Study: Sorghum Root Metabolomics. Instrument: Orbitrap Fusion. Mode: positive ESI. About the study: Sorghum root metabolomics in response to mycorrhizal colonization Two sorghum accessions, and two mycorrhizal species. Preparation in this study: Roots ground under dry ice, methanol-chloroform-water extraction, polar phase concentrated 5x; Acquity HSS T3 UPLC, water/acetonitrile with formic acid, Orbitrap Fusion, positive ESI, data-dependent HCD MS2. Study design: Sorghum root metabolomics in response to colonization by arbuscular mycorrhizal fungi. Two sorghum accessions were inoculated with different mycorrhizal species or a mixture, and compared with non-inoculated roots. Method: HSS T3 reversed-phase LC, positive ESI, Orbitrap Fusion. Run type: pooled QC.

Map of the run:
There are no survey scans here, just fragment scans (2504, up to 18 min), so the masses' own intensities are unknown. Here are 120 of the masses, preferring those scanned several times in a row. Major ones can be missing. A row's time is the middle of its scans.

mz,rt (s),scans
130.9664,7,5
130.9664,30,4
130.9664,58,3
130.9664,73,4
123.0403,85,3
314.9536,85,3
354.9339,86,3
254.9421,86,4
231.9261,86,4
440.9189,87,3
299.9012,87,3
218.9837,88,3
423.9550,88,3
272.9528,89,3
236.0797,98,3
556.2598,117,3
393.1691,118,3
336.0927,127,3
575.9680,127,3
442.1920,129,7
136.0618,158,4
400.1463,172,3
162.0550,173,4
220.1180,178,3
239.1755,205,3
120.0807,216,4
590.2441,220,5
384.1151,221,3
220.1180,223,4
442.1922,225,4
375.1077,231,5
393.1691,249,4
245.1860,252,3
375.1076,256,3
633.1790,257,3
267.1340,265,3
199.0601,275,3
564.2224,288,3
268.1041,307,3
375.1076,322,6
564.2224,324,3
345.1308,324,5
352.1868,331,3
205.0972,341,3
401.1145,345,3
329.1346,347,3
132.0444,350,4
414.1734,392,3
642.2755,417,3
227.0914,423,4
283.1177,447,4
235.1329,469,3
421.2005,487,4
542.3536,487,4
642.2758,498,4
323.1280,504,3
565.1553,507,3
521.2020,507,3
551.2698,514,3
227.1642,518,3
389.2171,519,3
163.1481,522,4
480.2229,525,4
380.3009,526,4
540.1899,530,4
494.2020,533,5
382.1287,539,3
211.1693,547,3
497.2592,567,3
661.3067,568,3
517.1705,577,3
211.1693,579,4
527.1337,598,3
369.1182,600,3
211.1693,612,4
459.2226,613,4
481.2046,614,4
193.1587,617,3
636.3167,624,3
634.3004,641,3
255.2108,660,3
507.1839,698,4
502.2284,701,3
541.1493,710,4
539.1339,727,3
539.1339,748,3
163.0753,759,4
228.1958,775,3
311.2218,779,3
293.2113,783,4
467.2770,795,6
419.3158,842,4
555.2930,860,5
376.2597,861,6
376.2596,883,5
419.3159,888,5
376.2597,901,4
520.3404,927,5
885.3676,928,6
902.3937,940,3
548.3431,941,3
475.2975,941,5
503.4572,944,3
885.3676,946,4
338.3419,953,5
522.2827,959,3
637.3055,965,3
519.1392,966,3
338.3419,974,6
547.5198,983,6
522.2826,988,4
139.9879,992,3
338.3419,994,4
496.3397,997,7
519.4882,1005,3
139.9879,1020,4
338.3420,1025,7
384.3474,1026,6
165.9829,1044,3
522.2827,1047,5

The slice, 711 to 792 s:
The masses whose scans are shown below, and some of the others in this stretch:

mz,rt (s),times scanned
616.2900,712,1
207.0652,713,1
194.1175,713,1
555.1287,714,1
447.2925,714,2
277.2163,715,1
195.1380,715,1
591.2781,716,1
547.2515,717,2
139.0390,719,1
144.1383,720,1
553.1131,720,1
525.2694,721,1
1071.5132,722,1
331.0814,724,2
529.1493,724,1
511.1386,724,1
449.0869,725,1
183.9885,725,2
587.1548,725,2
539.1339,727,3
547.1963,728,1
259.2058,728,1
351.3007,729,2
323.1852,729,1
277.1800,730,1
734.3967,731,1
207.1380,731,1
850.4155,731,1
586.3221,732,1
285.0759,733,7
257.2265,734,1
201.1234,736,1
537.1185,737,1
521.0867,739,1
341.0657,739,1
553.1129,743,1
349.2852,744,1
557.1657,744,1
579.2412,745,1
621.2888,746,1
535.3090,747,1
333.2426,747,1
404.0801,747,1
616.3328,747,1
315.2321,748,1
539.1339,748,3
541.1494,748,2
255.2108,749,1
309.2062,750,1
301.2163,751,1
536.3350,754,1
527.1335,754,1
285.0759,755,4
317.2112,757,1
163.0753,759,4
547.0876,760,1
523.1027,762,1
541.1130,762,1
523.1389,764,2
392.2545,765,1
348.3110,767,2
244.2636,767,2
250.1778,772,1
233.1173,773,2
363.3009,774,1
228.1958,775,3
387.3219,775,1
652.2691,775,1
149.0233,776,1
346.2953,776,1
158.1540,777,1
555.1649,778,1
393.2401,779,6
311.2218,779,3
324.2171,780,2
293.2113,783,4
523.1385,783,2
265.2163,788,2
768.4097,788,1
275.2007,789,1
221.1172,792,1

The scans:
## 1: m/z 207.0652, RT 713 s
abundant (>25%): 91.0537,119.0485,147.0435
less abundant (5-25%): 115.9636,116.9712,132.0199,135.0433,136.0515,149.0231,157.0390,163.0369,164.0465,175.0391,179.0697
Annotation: Composition C11H11O4+; not identified further. (p = 1.00) Class: Cinnamic acids and derivatives.

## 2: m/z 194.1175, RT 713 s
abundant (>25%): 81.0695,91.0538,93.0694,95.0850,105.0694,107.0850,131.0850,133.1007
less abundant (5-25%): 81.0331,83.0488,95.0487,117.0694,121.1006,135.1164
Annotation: Composition C11H16NO2+; not identified further. (p = 1.00)

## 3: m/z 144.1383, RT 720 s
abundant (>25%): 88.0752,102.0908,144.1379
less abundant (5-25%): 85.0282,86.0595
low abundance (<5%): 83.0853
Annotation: Assigned ions: 102.0908 C5H12NO+, 88.0752 C4H10NO+. [M+H]+ of C8H17NO; best candidate, uncertain: Octanamide, CCCCCCCC(N)=O. (p = 0.66). Class: Fatty Acyls.
Possible structures for C8H17NO [M+H]+ (probability):
- Octanamide, CCCCCCCC(N)=O 0.66
- other 0.34

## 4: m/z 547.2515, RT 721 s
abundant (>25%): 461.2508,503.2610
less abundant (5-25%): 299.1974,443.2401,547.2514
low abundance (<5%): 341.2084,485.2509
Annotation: Fragment formulas: 503.2610 C26H40NaO8+, 485.2509 C26H38NaO7+, 341.2084 C20H30NaO3+, 299.1974 C18H28NaO2+. Ion C27H40NaO10+, likely [M+Na]+ of C27H40O10; structure open. (p = 0.98)

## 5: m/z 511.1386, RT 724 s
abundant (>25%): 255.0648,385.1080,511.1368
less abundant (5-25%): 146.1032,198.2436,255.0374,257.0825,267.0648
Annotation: Composition C30H23O8+; not identified further. This ion alone may not settle the call. (p = 0.95)

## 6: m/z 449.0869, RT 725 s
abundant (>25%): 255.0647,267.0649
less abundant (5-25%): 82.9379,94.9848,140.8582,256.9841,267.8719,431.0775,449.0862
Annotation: Candidate ion formulas, none certain: C24H17O9+, score 0.90.

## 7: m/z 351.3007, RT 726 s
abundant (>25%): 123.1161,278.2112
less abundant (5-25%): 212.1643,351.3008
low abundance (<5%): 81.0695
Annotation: Ion C21H39N2O2+, likely [M+H]+ of C21H38N2O2; structure open. (p = 0.94).
Possible structures for C21H38N2O2 [M+H]+ (probability):
- CCCCCCCCC1CC(=O)N(C2CC(C)(C)NC(C)(C)C2)C1=O 0.23
- CCC1C(=O)N(C2CC(C)(C)NC(C)(C)C2)C(=O)C1C(C)(CC)CC 0.05
- CCC(C)(C)CC1C(=O)N(C2CC(C)(C)NC(C)(C)C2)C(=O)C1(C)C 0.04
- other 0.68

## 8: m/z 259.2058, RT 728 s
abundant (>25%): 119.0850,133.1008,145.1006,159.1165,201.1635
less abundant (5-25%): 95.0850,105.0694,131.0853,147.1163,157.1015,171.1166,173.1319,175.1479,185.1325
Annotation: Composition C18H27O+; not identified further. (p = 1.00)

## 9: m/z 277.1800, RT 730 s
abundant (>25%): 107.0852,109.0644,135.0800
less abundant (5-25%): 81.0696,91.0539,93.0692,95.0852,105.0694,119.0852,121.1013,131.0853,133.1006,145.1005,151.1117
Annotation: Fragments: 151.1117 C10H15O+, 135.0800 C9H11O+, 109.0644 C7H9O+, 107.0852 C8H11+, 105.0694 C8H9+, 93.0692 C7H9+. Composition C17H25O3+; not identified further. (p = 1.00)

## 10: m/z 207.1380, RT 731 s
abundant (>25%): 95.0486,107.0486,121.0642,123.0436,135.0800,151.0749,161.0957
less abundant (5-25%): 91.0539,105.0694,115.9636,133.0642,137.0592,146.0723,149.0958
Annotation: Fragments: 121.0642 C8H9O+, 107.0486 C7H7O+, 95.0486 C6H7O+. Composition C13H19O2+; not identified further. (p = 0.99)

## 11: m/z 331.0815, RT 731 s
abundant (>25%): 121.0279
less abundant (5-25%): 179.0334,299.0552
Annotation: Composition C17H15O7+; not identified further. (p = 1.00)

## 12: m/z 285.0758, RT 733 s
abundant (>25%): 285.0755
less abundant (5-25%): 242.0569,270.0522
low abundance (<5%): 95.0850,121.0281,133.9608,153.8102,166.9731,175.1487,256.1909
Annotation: Ion C16H13O5+, likely [M+H]+ of C16H12O5; structure open. (p = 0.96).
Possible structures (probability):
- Obtusifolin, COc1c(O)c(C)cc2c1C(=O)c1c(O)cccc1C2=O as [M+H]+ 0.18
- Genkwanin, COc1cc(O)c2c(=O)cc(-c3ccc(O)cc3)oc2c1 as [M+H]+ 0.04
- 2-(3-hydroxy-4-methoxyphenyl)chromenylium-5,7-diol, COc1ccc(-c2ccc3c(O)cc(O)cc3[o+]2)cc1O as [M]+ 0.04
- other 0.74

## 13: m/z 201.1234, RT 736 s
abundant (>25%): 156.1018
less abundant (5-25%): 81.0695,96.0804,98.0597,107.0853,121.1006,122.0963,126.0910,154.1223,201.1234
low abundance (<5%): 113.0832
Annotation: Composition C9H17N2O3+; not identified further. (p = 0.99)

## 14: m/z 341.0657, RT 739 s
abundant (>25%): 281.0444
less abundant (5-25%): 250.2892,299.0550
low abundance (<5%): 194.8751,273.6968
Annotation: Composition C18H13O7+; not identified further. (p = 0.96)

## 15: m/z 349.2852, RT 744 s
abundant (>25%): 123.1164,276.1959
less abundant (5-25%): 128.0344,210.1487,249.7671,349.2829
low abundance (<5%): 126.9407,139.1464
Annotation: Fragment formulas: 276.1959 C17H26NO2+, 210.1487 C12H20NO2+, 123.1164 C9H15+. Ion C21H37N2O2+, likely [M+H]+ of C21H36N2O2; structure open. (p = 0.97)

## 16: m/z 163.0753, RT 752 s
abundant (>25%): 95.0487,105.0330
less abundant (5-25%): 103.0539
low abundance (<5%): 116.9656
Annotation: Ion C10H11O2+, likely [M+H]+ of C10H10O2; structure open. (p = 0.92).
Possible structures for C10H10O2 [M+H]+ (probability):
- Benzoylacetone, CC(=O)CC(=O)c1ccccc1 0.37
- Allyl benzoate, C=CCOC(=O)c1ccccc1 0.09
- 1-(7-methoxycyclohepta-1,3,4,6-tetraen-1-yl)ethanone, COC1=CC=C=CC=C1C(C)=O 0.04
- other 0.50

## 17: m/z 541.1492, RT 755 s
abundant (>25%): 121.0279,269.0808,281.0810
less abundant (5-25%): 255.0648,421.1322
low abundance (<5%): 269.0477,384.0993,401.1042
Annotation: Formula only (level 4): C23H26ClFN4O8, [M+H]+.

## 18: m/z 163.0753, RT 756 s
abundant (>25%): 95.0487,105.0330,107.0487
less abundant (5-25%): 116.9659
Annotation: Ion C10H11O2+, likely [M+H]+ of C10H10O2; structure open. (p = 0.96).
Possible structures for C10H10O2 [M+H]+ (probability):
- Benzoylacetone, CC(=O)CC(=O)c1ccccc1 0.34
- Allyl benzoate, C=CCOC(=O)c1ccccc1 0.12
- 6-prop-2-ynoxycyclohexa-1,3-diene-1-carbaldehyde, C#CCOC1CC=CC=C1C=O 0.04
- other 0.50

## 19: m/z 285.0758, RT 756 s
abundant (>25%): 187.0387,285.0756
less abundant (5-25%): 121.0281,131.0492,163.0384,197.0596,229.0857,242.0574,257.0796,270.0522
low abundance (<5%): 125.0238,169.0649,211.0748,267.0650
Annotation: Fragment formulas: 229.0857 C14H13O3+, 197.0596 C13H9O2+, 187.0387 C11H7O3+, 121.0281 C7H5O2+. Composition C16H13O5+; not identified further. (p = 1.00)

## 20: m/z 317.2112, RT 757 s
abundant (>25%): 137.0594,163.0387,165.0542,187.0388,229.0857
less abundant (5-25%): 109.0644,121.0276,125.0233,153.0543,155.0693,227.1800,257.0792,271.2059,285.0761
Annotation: Tentative composition C20H29O3+. (p = 0.88)

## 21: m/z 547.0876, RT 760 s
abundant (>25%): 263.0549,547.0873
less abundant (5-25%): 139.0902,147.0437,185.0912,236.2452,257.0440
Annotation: Candidate ion formulas, none certain: C28H19O12+, score 0.72. The first would be C28H18O12 as [M+H]+.

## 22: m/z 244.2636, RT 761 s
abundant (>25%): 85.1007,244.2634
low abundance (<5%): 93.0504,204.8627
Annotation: Composition C15H34NO+; not identified further. (p = 0.99)

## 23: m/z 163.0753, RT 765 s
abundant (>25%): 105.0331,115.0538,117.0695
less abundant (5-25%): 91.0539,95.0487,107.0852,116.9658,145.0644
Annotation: Assigned product ions: 117.0695 C9H9+, 115.0538 C9H7+, 105.0331 C7H5O+, 95.0487 C6H7O+. Ion C10H11O2+, likely [M+H]+ of C10H10O2; structure open. (p = 0.77).
Possible structures for C10H10O2 [M+H]+ (probability):
- Benzoylacetone, CC(=O)CC(=O)c1ccccc1 0.06
- 4-oxo-4-phenylbutanal, O=CCCC(=O)c1ccccc1 0.03
- Allyl benzoate, C=CCOC(=O)c1ccccc1 0.03
- other 0.88

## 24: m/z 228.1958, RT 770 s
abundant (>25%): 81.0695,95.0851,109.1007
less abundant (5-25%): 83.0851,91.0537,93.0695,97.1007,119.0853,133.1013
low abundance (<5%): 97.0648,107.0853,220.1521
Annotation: Composition C13H26NO2+; not identified further. (p = 1.00)

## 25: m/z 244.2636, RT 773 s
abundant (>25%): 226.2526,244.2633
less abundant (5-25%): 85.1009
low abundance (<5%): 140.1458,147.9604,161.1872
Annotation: Composition C15H34NO+; not identified further. (p = 0.99)

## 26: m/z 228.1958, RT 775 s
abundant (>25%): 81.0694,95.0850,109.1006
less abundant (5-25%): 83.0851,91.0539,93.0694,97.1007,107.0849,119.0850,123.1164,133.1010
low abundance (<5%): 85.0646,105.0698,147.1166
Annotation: Fragment formulas: 109.1006 C8H13+, 97.1007 C7H13+, 95.0850 C7H11+, 93.0694 C7H9+, 83.0851 C6H11+, 81.0694 C6H9+. Composition C13H26NO2+; not identified further. (p = 1.00)

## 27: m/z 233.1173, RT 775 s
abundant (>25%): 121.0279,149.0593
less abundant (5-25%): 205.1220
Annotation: Composition C14H17O3+; not identified further. (p = 1.00) Class: Organooxygen compounds.

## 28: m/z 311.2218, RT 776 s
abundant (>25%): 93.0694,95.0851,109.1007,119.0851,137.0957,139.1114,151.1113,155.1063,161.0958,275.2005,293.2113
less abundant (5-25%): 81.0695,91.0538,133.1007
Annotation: Peaks explained: 139.1114 C9H15O+, 109.1007 C8H13+, 95.0851 C7H11+. Composition C18H31O4+; not identified further. (p = 1.00)

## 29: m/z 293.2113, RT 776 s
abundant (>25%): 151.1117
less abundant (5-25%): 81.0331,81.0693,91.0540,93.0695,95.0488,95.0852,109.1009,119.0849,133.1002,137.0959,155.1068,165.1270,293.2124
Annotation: Fragments: 151.1117 C10H15O+, 95.0852 C7H11+. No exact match. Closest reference: FA 18:3;O ([M+H-H2O]+ 277.2162), shifted by +15.9949 (+O). That gives C18H29O3+. Treat the relationship as a lead only.

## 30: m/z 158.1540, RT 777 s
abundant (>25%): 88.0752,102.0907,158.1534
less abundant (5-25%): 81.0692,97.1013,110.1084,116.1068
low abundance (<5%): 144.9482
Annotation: Ion C9H20NO+, likely [M+H]+ of C9H19NO; structure open. (p = 0.99)

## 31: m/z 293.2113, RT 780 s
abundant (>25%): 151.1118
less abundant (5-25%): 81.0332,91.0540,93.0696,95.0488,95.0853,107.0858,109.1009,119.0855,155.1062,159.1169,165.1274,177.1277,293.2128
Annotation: Composition C18H29O3+; not identified further. (p = 1.00)

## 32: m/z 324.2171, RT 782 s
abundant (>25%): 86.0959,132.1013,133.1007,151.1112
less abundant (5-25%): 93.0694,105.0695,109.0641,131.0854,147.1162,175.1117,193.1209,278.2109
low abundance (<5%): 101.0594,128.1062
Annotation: C18H29NO4, [M+H]+: JA-L-Ile or an isomer (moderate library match). CCC=CCC1C(=O)CCC1CC(=O)NC(C(=O)O)C(C)CC. Compound class: Organic acids and derivatives / Carboxylic acids and derivatives.

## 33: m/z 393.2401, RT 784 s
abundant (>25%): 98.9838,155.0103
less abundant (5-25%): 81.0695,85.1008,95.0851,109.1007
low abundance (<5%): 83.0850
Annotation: Composition C19H38O6P+; not identified further. (p = 1.00) Class: Glycerophospholipids.

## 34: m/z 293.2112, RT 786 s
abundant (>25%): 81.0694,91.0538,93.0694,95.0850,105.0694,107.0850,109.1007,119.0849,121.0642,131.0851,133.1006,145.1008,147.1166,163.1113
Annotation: Composition C18H29O3+; not identified further. (p = 1.00)

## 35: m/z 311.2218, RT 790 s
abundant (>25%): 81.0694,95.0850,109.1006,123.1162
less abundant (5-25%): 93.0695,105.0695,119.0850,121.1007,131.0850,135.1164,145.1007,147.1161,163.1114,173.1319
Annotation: Fragments: 147.1161 C11H15+, 123.1162 C9H15+, 109.1006 C8H13+, 95.0850 C7H11+, 93.0695 C7H9+, 81.0694 C6H9+. Composition C18H31O4+; not identified further. (p = 1.00)

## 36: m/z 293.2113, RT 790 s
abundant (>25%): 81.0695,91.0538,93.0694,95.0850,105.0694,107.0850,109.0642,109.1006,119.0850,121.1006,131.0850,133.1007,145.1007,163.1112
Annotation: Assigned product ions: 109.1006 C8H13+, 105.0694 C8H9+, 95.0850 C7H11+, 81.0695 C6H9+. Composition C18H29O3+; not identified further. (p = 1.00) Class: Fatty Acyls.

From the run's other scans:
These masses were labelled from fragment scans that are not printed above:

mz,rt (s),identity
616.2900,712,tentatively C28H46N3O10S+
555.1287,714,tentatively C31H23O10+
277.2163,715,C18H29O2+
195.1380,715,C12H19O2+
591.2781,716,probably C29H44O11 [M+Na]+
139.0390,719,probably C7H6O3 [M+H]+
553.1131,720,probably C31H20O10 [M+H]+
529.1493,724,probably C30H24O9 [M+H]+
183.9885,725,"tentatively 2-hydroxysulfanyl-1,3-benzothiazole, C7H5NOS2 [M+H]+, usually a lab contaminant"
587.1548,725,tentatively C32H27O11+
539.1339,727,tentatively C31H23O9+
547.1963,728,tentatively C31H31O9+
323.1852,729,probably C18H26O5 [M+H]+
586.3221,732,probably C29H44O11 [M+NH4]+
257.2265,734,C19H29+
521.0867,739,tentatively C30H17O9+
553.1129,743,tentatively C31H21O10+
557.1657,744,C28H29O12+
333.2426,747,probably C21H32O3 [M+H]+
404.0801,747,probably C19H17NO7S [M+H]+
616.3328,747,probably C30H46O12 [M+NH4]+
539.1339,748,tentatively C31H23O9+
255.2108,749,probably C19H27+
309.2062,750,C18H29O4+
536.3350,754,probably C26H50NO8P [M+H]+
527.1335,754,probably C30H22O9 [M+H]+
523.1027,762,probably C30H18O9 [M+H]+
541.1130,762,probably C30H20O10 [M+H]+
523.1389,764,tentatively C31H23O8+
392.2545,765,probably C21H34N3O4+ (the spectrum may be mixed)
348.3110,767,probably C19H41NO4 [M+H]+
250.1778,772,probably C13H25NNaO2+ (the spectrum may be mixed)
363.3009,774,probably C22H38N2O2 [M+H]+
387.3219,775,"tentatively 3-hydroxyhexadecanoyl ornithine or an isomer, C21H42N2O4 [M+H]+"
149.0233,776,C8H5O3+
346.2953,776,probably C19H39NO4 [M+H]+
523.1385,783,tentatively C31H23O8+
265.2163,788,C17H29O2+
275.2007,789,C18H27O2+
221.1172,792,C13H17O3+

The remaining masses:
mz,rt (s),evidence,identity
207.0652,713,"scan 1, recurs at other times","C11H11O4+ (perhaps background, or a peak's tail)"
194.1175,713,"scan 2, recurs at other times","C11H16NO2+ (perhaps background, or a peak's tail)"
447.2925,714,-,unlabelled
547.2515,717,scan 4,probably C27H40O10 [M+Na]+
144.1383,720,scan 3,"tentatively Octanamide, C8H17NO [M+H]+"
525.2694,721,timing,probably [M+H]+ of the molecule that gives 547.2515 (C27H40O10)
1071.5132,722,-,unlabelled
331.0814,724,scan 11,C17H15O7+
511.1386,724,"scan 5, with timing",probably [M+H-H2O]+ of the molecule that gives 529.1493 (C30H24O9)
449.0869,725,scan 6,unlabelled
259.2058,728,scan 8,C18H27O+
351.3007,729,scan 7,probably C21H38N2O2 [M+H]+
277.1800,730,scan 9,C17H25O3+
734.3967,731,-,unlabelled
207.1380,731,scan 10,C13H19O2+
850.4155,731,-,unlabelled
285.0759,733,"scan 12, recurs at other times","probably C16H12O5 [M+H]+ (perhaps background, or a peak's tail)"
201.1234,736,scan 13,C9H17N2O3+
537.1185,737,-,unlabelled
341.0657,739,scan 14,C18H13O7+
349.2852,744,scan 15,probably C21H36N2O2 [M+H]+
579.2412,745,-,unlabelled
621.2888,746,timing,probably [M+Na]+ of the molecule that gives 616.3328 (C30H46O12)
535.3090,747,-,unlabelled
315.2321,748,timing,probably [M+H-H2O]+ of the molecule that gives 333.2426 (C21H32O3)
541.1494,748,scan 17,probably C23H26ClFN4O8 [M+H]+
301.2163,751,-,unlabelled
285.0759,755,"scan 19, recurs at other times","C16H13O5+ (perhaps background, or a peak's tail)"
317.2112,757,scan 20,tentatively C20H29O3+
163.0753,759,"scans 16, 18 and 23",probably C10H10O2 [M+H]+
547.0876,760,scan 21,unlabelled
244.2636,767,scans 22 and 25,C15H34NO+
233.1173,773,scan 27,C14H17O3+
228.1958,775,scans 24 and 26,C13H26NO2+
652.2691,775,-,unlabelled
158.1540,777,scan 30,probably C9H19NO [M+H]+
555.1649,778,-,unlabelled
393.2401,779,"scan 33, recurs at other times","C19H38O6P+ (perhaps background, or a peak's tail)"
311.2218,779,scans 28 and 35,C18H31O4+
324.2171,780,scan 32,"tentatively JA-L-Ile or an isomer, C18H29NO4 [M+H]+"
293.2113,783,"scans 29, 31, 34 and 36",C18H29O3+
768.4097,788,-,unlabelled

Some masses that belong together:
- At 717 s, 2 masses probably come from one molecule, C27H40O10: 547.2515 [M+Na]+ and 525.2694 [M+H]+.
- At 724 s, 2 masses probably come from one molecule, C30H24O9: 529.1493 [M+H]+ and 511.1386 [M+H-H2O]+.
- At 747 s, 2 masses probably come from one molecule, C21H32O3: 333.2426 [M+H]+ and 315.2321 [M+H-H2O]+.
- At 747 s, 2 masses probably come from one molecule, C30H46O12: 616.3328 [M+NH4]+ and 621.2888 [M+Na]+.